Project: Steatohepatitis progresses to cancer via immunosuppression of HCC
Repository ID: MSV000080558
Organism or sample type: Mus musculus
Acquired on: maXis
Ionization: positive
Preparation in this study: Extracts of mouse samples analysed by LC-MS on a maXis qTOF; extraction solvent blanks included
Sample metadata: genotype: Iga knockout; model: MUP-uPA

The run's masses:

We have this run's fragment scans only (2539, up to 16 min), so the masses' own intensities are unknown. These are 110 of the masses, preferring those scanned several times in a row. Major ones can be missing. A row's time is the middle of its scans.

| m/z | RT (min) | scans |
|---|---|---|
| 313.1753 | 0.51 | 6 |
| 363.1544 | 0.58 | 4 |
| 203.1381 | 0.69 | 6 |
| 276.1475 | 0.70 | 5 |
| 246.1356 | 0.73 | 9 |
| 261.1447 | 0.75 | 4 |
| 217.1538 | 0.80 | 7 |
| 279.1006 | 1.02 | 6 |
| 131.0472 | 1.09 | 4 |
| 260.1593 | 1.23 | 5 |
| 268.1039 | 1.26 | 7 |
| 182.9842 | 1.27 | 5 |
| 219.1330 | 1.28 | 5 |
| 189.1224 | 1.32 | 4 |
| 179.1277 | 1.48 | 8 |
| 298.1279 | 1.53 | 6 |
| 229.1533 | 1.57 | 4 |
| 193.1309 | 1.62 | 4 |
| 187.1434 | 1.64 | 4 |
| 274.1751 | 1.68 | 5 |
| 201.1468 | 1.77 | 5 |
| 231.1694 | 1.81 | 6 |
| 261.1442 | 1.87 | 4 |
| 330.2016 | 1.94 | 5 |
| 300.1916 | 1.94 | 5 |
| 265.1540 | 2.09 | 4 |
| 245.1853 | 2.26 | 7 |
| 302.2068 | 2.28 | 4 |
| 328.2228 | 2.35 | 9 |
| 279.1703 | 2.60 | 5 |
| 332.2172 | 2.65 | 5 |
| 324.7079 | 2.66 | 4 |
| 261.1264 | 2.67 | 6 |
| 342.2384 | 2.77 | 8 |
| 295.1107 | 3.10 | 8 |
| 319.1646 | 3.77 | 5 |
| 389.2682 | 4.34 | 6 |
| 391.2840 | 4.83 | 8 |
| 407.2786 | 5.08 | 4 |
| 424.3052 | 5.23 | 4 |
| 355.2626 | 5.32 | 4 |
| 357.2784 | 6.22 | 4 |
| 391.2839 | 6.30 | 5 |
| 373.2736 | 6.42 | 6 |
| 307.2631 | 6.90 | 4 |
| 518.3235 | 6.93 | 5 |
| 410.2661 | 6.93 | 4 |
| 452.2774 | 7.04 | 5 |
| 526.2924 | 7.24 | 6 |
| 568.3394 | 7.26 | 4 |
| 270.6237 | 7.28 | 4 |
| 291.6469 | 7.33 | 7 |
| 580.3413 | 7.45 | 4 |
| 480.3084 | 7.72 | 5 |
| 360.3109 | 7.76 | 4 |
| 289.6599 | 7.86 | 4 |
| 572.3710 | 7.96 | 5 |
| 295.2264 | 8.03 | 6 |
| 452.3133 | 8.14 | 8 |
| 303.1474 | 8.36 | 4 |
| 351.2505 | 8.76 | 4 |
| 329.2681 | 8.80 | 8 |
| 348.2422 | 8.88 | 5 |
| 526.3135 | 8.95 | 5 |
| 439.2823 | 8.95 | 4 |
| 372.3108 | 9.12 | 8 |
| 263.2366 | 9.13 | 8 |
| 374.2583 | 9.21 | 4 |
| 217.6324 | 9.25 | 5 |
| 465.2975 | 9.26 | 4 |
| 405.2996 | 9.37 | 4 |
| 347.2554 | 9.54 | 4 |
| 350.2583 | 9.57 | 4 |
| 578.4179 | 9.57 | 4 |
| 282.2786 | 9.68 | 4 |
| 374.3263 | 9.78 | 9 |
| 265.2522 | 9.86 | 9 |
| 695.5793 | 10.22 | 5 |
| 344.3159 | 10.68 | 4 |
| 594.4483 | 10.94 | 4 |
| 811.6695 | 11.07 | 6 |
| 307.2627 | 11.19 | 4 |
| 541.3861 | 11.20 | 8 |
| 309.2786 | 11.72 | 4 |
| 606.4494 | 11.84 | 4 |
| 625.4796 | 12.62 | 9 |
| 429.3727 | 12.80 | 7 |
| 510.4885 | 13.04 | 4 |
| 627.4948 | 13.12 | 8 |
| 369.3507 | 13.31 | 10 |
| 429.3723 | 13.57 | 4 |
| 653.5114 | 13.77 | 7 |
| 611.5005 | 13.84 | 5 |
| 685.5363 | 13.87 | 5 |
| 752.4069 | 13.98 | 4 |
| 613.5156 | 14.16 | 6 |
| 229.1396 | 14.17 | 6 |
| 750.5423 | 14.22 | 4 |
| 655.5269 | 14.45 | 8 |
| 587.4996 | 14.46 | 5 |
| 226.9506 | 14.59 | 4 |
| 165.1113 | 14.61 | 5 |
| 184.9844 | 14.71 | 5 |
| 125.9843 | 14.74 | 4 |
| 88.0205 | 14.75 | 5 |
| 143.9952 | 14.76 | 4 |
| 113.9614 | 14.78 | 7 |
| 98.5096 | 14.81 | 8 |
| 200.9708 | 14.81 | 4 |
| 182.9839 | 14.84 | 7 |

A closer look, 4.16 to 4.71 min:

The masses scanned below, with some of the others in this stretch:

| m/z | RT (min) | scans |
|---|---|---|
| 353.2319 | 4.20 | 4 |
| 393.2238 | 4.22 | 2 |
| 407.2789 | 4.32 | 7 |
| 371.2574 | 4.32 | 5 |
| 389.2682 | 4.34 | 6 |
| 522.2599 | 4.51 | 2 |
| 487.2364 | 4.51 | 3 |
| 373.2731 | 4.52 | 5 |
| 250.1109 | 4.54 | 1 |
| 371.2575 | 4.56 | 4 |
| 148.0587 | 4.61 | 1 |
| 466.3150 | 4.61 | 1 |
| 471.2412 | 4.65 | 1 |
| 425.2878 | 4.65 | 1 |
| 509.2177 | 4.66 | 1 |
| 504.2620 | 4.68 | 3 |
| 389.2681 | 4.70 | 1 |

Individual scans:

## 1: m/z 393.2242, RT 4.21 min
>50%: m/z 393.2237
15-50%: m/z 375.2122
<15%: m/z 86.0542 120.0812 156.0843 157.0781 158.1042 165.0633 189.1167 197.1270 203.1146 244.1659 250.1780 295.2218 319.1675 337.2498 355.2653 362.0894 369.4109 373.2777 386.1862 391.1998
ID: Ion formula probably C20H34NaO6+.
Ranked candidates for C20H34O6 [M+Na]+:
- 6-keto-PGF1a, CCCCCC(O)C=CC1C(O)CC(O)C1CC(=O)CCCCC(=O)O, p=0.11
- grayanotoxin III, CC1(O)CC23CC(O)C4(O)C(CC(O)C4(C)C)C(C)(O)C2CCC1C3O, p=0.03
- something else, p=0.86
Peak assignments:
- m/z 295.2218 C16H32NaO3+ (loss of C4H2O3)
- m/z 375.2122 C20H32NaO5+ (loss of H2O)
- m/z 393.2237 precursor

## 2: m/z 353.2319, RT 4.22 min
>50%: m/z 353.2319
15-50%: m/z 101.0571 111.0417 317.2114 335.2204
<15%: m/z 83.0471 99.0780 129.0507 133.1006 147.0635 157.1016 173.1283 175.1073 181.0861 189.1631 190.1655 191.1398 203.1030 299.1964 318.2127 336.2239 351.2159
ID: The ion is C20H33O5+. A better scan would help confirm this.

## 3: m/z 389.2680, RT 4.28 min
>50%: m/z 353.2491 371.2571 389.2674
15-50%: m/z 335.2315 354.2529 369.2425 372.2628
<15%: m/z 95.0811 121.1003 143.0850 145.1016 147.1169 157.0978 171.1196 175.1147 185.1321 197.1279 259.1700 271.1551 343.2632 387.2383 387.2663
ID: The ion is C24H37O4+. A better scan would help confirm this.

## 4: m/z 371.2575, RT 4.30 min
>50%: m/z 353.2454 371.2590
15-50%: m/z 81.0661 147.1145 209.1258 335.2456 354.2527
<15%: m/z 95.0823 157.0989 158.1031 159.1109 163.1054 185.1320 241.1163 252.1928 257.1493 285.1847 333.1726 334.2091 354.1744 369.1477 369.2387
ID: Mass differences fit H2O to 353.2454.

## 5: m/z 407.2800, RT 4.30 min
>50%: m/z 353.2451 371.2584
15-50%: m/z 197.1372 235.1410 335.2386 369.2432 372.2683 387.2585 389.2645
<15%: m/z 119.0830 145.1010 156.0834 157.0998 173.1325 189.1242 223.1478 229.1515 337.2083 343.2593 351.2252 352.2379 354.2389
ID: Likely formula C24H38O5 ([M+H]+, ion C24H39O5+).

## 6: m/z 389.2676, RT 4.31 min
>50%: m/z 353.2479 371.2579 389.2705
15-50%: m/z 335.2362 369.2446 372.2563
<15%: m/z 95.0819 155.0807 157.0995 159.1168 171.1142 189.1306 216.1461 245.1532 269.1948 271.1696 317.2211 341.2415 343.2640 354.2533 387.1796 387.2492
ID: Elutes with scan 5, and the two masses fit one molecule, C24H38O5, as [M+H]+ there and [M+H-H2O]+ here. From this scan alone: Low-mass fragments fit 157.0995 C12H13+, 155.0807 C7H11N2O2+.

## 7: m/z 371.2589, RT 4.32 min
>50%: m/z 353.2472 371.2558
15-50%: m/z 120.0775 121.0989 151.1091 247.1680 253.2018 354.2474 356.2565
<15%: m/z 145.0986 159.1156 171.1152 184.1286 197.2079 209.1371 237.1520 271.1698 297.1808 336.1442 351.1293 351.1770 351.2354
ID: Ion formula probably C24H35O3+. Possibly formed in the source.

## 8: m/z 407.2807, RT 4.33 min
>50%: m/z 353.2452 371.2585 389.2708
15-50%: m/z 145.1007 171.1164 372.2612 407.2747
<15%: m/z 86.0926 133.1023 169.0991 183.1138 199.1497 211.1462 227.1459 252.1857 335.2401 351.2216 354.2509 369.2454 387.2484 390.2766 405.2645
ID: The ion is C24H39O5+. A better scan would help confirm this.

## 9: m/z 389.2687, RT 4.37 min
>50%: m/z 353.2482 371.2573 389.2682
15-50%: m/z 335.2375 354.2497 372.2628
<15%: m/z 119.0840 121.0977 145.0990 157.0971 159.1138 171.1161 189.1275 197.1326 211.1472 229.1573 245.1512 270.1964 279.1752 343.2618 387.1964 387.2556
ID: Elutes with scan 5, and together they fit one molecule, C24H38O5, as [M+H]+ there and [M+H-H2O]+ here. So this ion is probably C24H37O4+.

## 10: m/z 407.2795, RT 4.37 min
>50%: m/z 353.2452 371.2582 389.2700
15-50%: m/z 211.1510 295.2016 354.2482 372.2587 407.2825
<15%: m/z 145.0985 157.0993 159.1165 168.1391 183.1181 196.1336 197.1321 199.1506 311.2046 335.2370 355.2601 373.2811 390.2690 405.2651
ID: The ion is C24H39O5+. A better scan would help confirm this.

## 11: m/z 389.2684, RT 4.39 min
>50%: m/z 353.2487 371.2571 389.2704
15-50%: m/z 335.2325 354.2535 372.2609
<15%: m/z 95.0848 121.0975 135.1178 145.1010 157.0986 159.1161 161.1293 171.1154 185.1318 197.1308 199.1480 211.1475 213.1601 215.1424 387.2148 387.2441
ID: Appears at about the same time as scan 5, and the two masses fit one molecule, C24H38O5, as [M+H]+ there and [M+H-H2O]+ here. Going by this scan only: Mass differences fit H2O to 371.2571. Low-mass fragments fit 171.1154 C13H15+, 159.1161 C12H15+, 145.1010 C11H13+, 95.0848 C7H11+.

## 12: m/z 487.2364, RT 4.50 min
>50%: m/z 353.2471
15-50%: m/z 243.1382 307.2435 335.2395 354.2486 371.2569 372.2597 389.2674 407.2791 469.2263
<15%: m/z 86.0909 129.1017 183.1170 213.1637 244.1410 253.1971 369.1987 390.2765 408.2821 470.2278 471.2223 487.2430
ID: Ion formula probably C24H39O8S+. A better scan would help confirm this.
Peak assignments:
- m/z 253.1971 C16H29S+
- m/z 307.2435 C20H35S+
- m/z 353.2471 C21H37O2S+
- m/z 389.2674 C24H37O4+ (loss of H2O4S)

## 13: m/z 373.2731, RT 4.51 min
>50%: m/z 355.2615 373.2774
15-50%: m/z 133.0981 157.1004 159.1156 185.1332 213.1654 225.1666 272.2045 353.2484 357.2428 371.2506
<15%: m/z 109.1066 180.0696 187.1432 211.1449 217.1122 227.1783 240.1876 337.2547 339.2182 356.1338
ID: Mass differences fit H2O to 355.2615. Low-mass fragments fit 159.1156 C12H15+, 157.1004 C12H13+.

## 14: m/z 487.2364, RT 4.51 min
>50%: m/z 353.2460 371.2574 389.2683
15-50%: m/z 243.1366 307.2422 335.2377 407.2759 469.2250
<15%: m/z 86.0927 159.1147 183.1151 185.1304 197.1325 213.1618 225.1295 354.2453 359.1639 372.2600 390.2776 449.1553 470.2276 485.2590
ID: Likely formula C24H38O8S ([M+H]+, ion C24H39O8S+). Likely class: Steroids and steroid derivatives.
Peak assignments:
- m/z 183.1151 C14H15+
- m/z 185.1304 C14H17+
- m/z 213.1618 C16H21+
- m/z 225.1295 C13H21OS+
- m/z 243.1366 C16H19O2+
- m/z 307.2422 C20H35S+
- m/z 335.2377 C21H35OS+
- m/z 359.1639 C21H27O3S+
- m/z 371.2574 C21H39O3S+
- m/z 407.2759 C24H39O5+ (loss of SO3)
- m/z 469.2250 C24H37O7S+ (loss of H2O)

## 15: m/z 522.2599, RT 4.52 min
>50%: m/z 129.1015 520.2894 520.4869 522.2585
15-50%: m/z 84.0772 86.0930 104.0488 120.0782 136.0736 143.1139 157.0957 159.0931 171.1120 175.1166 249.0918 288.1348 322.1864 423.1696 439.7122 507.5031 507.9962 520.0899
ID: Low-mass fragments fit 129.1015 C6H13N2O+, 104.0488 C7H6N+.

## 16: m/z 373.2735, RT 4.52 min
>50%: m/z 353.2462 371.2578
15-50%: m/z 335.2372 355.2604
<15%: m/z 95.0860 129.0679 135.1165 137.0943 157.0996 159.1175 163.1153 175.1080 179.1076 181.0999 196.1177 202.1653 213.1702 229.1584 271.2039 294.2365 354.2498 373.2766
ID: Ion formula probably C24H37O3+.

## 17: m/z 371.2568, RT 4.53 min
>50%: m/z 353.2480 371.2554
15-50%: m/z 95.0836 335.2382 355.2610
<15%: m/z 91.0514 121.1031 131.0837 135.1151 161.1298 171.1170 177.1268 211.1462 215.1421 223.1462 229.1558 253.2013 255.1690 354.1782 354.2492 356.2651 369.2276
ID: The ion is C24H35O3+.

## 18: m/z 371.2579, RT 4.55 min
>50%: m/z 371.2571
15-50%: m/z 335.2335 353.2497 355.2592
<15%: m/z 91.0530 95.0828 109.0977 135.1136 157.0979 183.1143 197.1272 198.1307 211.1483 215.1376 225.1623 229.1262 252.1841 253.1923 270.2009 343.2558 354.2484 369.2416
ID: The ion is C24H35O3+.

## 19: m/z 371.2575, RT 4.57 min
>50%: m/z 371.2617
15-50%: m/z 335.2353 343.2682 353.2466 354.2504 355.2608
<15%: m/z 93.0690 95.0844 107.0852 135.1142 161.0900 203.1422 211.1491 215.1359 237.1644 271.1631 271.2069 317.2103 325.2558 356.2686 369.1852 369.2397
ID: Mass differences fit 2 H2O to 335.2353. Low-mass fragments fit 107.0852 C8H11+, 95.0844 C7H11+, 93.0690 C7H9+.

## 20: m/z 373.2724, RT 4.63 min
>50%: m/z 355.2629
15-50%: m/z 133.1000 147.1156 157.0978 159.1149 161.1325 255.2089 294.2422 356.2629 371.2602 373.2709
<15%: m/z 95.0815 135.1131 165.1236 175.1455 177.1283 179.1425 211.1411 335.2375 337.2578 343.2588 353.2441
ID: The ion is C24H37O3+.

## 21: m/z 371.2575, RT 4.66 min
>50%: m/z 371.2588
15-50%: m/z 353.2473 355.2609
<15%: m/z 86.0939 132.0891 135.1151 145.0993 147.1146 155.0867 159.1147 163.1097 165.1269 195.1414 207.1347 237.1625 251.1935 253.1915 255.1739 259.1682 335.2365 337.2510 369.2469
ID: Low-mass fragments fit 165.1269 C11H17O+, 135.1151 C10H15+.

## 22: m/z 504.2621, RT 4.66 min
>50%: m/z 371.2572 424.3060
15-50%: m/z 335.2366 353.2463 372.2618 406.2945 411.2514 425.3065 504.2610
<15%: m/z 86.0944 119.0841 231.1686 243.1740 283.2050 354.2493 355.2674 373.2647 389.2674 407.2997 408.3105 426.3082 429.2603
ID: Ion formula probably C24H42NO8S+. A better scan would help confirm this.

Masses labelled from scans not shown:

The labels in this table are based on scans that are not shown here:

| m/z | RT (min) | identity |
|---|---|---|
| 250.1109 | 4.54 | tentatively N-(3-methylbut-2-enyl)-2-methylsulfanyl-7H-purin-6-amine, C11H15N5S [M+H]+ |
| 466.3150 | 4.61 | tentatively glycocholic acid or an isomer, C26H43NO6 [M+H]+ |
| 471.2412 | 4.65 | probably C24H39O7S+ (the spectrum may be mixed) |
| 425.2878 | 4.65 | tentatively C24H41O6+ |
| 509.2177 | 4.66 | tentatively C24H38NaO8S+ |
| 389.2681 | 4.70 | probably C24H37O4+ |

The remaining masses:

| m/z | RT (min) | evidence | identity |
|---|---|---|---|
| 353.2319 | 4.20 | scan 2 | probably C20H33O5+ |
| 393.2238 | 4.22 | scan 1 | tentatively C20H34NaO6+ |
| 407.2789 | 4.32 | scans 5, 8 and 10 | probably C24H38O5 [M+H]+ |
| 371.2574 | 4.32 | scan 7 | tentatively C24H35O3+ |
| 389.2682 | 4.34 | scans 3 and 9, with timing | probably [M+H-H2O]+ of the molecule that gives 407.2789 (C24H38O5) |
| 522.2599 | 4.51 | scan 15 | unassigned |
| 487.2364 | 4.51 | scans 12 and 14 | probably C24H38O8S [M+H]+ |
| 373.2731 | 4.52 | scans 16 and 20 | tentatively C24H37O3+ |
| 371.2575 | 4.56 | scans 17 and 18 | probably C24H35O3+ |
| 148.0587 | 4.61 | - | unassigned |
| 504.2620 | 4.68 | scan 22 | tentatively C24H42NO8S+ |

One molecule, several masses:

- At 4.32 min, 2 masses probably come from one molecule, C24H38O5: 407.2789 [M+H]+ and 389.2682 [M+H-H2O]+.